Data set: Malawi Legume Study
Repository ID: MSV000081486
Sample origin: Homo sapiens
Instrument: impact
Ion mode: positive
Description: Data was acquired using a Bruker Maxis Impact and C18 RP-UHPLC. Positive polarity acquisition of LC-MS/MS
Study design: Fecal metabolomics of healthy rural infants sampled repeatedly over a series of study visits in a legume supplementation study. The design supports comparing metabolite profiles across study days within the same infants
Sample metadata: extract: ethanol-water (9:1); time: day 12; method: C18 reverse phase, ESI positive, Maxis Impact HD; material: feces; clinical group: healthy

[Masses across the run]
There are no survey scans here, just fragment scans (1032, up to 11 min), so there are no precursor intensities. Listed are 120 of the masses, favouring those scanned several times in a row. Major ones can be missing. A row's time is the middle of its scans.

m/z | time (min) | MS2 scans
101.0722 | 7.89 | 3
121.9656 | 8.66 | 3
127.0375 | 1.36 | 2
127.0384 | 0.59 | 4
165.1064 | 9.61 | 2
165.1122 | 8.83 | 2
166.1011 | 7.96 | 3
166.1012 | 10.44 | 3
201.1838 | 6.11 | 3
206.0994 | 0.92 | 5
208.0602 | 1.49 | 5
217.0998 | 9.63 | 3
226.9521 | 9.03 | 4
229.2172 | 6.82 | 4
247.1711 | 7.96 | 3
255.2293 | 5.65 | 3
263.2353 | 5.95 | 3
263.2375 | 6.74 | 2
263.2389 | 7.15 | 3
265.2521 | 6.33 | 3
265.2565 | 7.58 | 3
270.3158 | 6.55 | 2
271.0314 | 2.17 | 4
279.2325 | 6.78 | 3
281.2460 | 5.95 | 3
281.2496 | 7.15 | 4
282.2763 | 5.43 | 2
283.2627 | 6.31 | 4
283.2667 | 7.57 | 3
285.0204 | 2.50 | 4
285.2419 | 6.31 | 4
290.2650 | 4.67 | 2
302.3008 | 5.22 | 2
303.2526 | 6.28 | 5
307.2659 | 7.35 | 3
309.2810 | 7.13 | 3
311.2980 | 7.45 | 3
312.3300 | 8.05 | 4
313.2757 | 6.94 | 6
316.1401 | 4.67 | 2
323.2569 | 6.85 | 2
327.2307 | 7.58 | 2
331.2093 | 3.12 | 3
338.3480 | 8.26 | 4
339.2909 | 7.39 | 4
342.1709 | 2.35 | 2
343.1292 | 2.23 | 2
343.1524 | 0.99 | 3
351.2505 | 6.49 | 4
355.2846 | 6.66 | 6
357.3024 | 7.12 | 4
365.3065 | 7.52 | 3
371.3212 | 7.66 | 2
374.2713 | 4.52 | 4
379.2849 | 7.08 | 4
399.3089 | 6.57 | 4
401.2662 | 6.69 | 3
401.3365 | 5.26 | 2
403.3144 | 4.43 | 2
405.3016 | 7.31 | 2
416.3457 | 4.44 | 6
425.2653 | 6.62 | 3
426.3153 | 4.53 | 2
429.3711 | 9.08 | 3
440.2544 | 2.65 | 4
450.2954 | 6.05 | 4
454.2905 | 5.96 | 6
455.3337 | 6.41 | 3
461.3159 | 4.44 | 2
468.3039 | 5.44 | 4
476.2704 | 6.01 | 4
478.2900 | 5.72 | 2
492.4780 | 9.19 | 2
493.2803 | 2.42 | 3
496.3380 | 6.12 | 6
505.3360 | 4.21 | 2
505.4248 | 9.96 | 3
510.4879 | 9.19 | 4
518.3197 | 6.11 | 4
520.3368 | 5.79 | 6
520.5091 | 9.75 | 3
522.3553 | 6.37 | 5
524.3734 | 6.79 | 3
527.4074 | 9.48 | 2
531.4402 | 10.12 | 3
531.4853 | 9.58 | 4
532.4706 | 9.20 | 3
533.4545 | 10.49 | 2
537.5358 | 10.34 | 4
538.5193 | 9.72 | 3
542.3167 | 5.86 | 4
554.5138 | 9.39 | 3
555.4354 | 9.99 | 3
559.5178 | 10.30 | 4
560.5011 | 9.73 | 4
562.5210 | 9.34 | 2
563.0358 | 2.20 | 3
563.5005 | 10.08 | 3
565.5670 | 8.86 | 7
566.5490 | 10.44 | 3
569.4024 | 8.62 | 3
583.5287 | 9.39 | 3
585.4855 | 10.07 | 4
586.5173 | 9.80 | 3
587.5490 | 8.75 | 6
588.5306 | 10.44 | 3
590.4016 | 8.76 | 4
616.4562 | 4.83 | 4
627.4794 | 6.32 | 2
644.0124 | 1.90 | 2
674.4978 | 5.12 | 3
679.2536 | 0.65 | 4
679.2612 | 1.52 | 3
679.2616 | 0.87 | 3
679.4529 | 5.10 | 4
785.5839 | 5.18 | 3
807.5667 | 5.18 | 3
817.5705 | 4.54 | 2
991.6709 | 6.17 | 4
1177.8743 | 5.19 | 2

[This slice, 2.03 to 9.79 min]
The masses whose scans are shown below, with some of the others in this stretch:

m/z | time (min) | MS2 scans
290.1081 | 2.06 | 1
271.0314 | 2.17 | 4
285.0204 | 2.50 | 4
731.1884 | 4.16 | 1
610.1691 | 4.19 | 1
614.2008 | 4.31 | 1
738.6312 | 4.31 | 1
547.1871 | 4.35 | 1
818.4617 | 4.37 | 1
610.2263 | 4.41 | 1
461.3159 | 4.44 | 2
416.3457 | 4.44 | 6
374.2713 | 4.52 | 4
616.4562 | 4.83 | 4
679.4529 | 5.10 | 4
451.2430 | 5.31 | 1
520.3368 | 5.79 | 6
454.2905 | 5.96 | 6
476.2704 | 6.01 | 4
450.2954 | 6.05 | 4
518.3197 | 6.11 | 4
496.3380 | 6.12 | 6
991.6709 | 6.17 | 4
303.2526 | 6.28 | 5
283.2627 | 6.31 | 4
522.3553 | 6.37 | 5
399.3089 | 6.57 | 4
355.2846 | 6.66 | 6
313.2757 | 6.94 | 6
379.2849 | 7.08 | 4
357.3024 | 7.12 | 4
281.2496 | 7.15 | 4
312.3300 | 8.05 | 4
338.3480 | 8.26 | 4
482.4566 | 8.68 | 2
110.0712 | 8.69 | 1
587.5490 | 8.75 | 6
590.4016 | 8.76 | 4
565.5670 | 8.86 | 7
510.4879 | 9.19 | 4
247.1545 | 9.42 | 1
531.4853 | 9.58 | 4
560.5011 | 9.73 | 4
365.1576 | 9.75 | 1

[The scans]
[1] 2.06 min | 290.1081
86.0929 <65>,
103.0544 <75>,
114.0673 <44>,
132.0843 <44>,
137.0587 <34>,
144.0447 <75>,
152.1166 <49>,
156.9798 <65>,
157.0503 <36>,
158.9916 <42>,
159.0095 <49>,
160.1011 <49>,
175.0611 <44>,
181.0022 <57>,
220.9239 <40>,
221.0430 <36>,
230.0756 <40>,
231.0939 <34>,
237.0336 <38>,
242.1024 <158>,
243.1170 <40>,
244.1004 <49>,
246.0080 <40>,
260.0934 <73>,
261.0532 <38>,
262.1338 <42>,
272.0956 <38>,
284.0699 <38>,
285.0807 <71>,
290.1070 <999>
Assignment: Mass differences fit H2O to 272.0956, CH2O2 to 244.1004, CH4S to 242.1024. Formula: undetermined. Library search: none.

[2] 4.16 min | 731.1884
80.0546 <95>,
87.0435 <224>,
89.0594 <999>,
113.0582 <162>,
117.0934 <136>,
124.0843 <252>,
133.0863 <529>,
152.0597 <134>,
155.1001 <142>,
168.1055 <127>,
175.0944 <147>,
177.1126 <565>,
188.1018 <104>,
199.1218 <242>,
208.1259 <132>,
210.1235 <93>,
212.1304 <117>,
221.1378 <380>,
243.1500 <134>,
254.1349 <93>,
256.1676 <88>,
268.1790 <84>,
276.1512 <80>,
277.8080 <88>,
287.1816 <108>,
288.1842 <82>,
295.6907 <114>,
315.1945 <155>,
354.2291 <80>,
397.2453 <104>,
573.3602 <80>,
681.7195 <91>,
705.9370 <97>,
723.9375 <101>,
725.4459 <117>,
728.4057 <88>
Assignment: By mass alone: 89.0594 C4H9O2+, 87.0435 C4H7O2+. Possible markers: 89.0594 (polyethylene glycol unit). Formula: undetermined. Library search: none.

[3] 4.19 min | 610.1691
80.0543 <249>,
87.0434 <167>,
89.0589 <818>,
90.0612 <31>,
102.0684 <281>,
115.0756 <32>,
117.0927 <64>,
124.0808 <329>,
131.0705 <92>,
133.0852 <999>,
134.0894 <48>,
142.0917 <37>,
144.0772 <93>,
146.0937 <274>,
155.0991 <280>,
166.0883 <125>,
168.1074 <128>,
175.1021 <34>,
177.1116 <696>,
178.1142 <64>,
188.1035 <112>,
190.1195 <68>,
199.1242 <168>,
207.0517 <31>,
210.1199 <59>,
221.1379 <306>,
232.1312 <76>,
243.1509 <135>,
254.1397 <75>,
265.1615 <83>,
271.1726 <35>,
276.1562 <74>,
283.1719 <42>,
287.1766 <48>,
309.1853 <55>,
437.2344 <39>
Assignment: By mass alone: 89.0589 C4H9O2+, 87.0434 C4H7O2+. Possible markers: 89.0589 (polyethylene glycol unit). Formula: undetermined. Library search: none.

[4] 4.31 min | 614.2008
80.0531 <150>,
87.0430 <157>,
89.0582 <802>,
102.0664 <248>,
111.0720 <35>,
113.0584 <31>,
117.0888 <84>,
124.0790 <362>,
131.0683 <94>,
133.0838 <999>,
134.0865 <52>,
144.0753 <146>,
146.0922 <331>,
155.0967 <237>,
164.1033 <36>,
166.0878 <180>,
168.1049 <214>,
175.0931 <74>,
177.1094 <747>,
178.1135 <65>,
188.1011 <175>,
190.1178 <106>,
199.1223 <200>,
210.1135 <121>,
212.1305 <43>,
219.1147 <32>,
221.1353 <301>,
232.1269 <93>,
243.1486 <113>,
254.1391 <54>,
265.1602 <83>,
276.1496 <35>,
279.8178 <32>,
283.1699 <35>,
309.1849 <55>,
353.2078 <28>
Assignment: By mass alone: 144.0753 C5H10N3O2+, 89.0582 C4H9O2+, 87.0430 C4H7O2+. Possible markers: 89.0582 (polyethylene glycol unit). Formula: undetermined. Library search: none.

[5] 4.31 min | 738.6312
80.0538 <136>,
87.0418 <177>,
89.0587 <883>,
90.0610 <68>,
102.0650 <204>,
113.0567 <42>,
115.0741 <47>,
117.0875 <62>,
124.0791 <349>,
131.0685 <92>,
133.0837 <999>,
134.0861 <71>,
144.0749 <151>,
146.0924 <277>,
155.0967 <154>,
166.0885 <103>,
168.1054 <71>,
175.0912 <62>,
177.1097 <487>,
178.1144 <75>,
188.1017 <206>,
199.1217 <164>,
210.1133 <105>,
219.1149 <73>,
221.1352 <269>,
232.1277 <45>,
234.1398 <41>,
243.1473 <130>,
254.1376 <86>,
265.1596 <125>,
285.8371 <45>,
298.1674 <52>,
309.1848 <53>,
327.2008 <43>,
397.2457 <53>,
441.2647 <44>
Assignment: By mass alone: 102.0650 C3H8N3O+, 89.0587 C4H9O2+. Possible markers: 89.0587 (polyethylene glycol unit). Formula: undetermined. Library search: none.

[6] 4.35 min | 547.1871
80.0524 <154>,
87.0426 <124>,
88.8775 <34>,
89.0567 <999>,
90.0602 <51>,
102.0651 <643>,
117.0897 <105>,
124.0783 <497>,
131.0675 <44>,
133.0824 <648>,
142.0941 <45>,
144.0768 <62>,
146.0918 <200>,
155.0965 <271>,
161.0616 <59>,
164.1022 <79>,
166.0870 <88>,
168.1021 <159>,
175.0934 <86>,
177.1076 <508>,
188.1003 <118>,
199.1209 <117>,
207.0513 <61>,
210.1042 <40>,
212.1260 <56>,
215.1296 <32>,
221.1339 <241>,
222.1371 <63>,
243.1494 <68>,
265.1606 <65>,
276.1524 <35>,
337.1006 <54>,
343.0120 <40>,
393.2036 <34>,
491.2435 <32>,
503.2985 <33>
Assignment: By mass alone: 102.0651 C3H8N3O+, 87.0426 C4H7O2+. Formula: undetermined. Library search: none.

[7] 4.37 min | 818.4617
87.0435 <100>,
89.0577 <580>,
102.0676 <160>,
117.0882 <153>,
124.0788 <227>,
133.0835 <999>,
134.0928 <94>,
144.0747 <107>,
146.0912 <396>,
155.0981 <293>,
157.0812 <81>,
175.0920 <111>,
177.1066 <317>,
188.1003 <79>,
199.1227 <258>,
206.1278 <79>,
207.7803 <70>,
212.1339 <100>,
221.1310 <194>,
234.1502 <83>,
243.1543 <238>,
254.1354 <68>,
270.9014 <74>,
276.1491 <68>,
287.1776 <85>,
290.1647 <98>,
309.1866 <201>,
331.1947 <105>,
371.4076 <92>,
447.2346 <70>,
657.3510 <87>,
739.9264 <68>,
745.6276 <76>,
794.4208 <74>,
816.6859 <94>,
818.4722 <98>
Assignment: By mass alone: 146.0912 C5H12N3O2+, 87.0435 C4H7O2+. Formula: undetermined. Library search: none.

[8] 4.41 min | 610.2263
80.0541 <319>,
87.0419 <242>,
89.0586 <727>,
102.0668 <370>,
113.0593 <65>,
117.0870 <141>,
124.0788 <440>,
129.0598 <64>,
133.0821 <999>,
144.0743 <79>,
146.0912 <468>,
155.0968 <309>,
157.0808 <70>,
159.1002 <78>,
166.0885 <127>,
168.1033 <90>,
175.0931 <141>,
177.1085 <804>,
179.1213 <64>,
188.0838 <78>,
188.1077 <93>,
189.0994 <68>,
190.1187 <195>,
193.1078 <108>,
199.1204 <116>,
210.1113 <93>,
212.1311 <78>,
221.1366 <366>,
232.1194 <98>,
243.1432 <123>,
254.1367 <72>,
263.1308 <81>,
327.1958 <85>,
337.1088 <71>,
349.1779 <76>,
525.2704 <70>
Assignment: By mass alone: 146.0912 C5H12N3O2+, 89.0586 C4H9O2+. Possible markers: 89.0586 (polyethylene glycol unit). Formula: undetermined. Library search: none.

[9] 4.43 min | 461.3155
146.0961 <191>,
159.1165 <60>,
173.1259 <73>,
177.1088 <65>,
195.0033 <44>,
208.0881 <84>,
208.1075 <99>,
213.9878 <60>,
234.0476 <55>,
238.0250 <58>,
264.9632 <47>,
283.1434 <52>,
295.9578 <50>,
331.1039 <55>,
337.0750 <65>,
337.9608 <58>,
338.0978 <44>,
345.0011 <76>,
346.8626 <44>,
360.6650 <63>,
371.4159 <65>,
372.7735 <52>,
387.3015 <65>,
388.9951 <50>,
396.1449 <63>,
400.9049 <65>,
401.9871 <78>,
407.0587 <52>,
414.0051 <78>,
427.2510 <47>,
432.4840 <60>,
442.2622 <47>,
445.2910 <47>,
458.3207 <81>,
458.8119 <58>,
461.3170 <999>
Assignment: By mass alone: 159.1165 C12H15+, 146.0961 C10H12N+. Formula: undetermined. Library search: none.

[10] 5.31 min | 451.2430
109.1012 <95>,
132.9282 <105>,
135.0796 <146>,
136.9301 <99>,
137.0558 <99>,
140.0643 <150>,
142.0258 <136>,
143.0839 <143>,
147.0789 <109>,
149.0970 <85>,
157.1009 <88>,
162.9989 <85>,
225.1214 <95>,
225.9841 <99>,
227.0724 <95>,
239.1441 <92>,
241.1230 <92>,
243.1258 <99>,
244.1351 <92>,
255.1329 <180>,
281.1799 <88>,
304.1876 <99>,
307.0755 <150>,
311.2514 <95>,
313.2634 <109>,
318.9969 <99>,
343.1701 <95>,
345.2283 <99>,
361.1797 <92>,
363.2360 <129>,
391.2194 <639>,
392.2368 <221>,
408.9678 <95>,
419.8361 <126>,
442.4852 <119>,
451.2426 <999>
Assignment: Mass differences fit C2H4O2 to 391.2194. By mass alone: 157.1009 C12H13+, 149.0970 C10H13O+, 109.1012 C8H13+. Formula: undetermined. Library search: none.

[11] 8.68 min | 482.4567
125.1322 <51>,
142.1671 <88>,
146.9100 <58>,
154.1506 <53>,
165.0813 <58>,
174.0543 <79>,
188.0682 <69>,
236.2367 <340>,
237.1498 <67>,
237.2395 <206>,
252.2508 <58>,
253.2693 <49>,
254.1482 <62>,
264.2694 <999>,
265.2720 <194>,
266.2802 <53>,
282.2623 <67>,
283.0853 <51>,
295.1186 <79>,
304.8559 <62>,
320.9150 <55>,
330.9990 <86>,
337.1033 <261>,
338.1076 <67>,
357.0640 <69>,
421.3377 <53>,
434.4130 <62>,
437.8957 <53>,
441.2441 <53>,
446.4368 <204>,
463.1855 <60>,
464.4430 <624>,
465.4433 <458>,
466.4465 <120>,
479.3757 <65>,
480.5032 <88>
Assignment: Ion formula probably C30H60NO3+. This ion alone may not settle the call. Confidence 0.86.
Annotated peaks: 125.1322 C9H17+; 236.2367 C16H30N+; 264.2694 C18H34N+; 446.4368 C30H56NO+ (2 H2O lost); 464.4430 C30H58NO2+ (H2O lost)

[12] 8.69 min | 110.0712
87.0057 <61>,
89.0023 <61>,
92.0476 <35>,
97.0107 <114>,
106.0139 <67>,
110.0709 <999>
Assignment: Ion formula probably C5H8N3+. This scan alone may not settle the call.

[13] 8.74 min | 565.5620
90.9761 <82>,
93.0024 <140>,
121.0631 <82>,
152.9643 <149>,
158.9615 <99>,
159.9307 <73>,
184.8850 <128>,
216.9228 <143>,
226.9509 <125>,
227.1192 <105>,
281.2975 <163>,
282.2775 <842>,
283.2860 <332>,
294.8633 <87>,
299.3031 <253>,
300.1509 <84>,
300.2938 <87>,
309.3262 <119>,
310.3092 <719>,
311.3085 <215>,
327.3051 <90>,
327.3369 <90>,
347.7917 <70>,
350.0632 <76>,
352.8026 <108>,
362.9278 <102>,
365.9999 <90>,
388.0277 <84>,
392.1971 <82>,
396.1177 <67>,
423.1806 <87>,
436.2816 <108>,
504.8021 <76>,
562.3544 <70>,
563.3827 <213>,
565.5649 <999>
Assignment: Ion formula probably C36H73N2O2+. This scan alone may not settle the call.

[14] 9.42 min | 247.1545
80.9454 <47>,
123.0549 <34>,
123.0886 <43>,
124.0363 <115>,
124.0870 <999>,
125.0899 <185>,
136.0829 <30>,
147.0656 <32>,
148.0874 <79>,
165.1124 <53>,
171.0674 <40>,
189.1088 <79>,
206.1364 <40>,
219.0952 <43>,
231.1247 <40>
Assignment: Formula candidates: C12H23O5+ 0.43; C13H19N4O+ 0.09. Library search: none.

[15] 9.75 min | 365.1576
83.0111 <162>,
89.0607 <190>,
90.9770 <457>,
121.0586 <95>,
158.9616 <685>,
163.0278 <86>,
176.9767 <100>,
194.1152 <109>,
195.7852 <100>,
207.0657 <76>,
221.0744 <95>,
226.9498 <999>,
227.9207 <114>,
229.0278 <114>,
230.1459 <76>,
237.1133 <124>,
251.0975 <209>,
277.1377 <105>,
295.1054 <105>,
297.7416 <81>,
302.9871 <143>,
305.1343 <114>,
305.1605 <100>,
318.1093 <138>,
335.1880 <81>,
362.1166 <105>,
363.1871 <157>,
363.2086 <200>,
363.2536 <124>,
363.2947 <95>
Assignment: Mass differences fit C2H4O2 to 305.1343. By mass alone: 89.0607 C4H9O2+. Possible markers: 89.0607 (polyethylene glycol unit). Formula: undetermined. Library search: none.

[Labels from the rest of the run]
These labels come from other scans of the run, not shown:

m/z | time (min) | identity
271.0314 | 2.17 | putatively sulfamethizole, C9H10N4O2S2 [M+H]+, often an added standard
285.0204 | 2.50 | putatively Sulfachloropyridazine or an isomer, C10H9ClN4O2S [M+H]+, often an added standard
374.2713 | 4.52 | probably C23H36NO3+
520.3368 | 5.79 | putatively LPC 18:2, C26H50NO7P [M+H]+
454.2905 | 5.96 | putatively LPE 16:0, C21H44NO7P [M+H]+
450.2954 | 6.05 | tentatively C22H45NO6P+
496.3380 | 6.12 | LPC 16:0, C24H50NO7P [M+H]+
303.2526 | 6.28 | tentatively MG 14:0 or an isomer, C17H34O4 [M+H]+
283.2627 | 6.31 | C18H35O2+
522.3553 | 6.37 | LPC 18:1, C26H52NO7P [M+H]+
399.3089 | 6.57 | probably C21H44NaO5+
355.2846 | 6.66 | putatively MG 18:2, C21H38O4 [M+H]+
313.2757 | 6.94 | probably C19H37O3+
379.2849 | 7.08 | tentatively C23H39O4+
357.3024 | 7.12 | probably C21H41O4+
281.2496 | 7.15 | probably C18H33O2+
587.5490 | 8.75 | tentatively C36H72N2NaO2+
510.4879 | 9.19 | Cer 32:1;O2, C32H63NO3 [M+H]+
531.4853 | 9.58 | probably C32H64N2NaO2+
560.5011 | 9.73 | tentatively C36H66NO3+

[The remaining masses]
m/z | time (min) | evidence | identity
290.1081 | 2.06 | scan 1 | unknown
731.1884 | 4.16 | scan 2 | unknown
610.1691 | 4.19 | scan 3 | unknown
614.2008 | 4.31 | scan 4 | unknown
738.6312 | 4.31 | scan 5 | unknown
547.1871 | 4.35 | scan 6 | unknown
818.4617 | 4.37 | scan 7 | unknown
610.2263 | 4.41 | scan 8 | unknown
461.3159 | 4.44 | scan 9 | unknown
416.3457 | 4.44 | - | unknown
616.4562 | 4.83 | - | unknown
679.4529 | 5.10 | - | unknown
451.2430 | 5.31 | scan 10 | unknown
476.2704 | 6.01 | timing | probably [M+Na]+ of the molecule that gives 454.2905 (putatively LPE 16:0)
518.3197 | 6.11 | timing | probably [M+Na]+ of the molecule that gives 496.3380 (LPC 16:0)
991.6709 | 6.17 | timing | probably [2M+H]+ of the molecule that gives 496.3380 (LPC 16:0)
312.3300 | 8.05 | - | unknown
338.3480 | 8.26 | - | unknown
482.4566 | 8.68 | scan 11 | tentatively C30H60NO3+
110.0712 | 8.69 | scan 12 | tentatively C5H8N3+
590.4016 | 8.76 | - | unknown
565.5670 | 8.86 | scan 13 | tentatively C36H73N2O2+
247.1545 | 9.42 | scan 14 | unknown
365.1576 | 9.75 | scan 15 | unknown

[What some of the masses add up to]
- At 5.96 min, 2 masses probably come from one molecule, putatively LPE 16:0 (C21H44NO7P): 454.2905 [M+H]+ and 476.2704 [M+Na]+.
- At 6.12 min, 3 masses probably come from one molecule, LPC 16:0 (C24H50NO7P): 496.3380 [M+H]+, 518.3197 [M+Na]+ and 991.6709 [2M+H]+.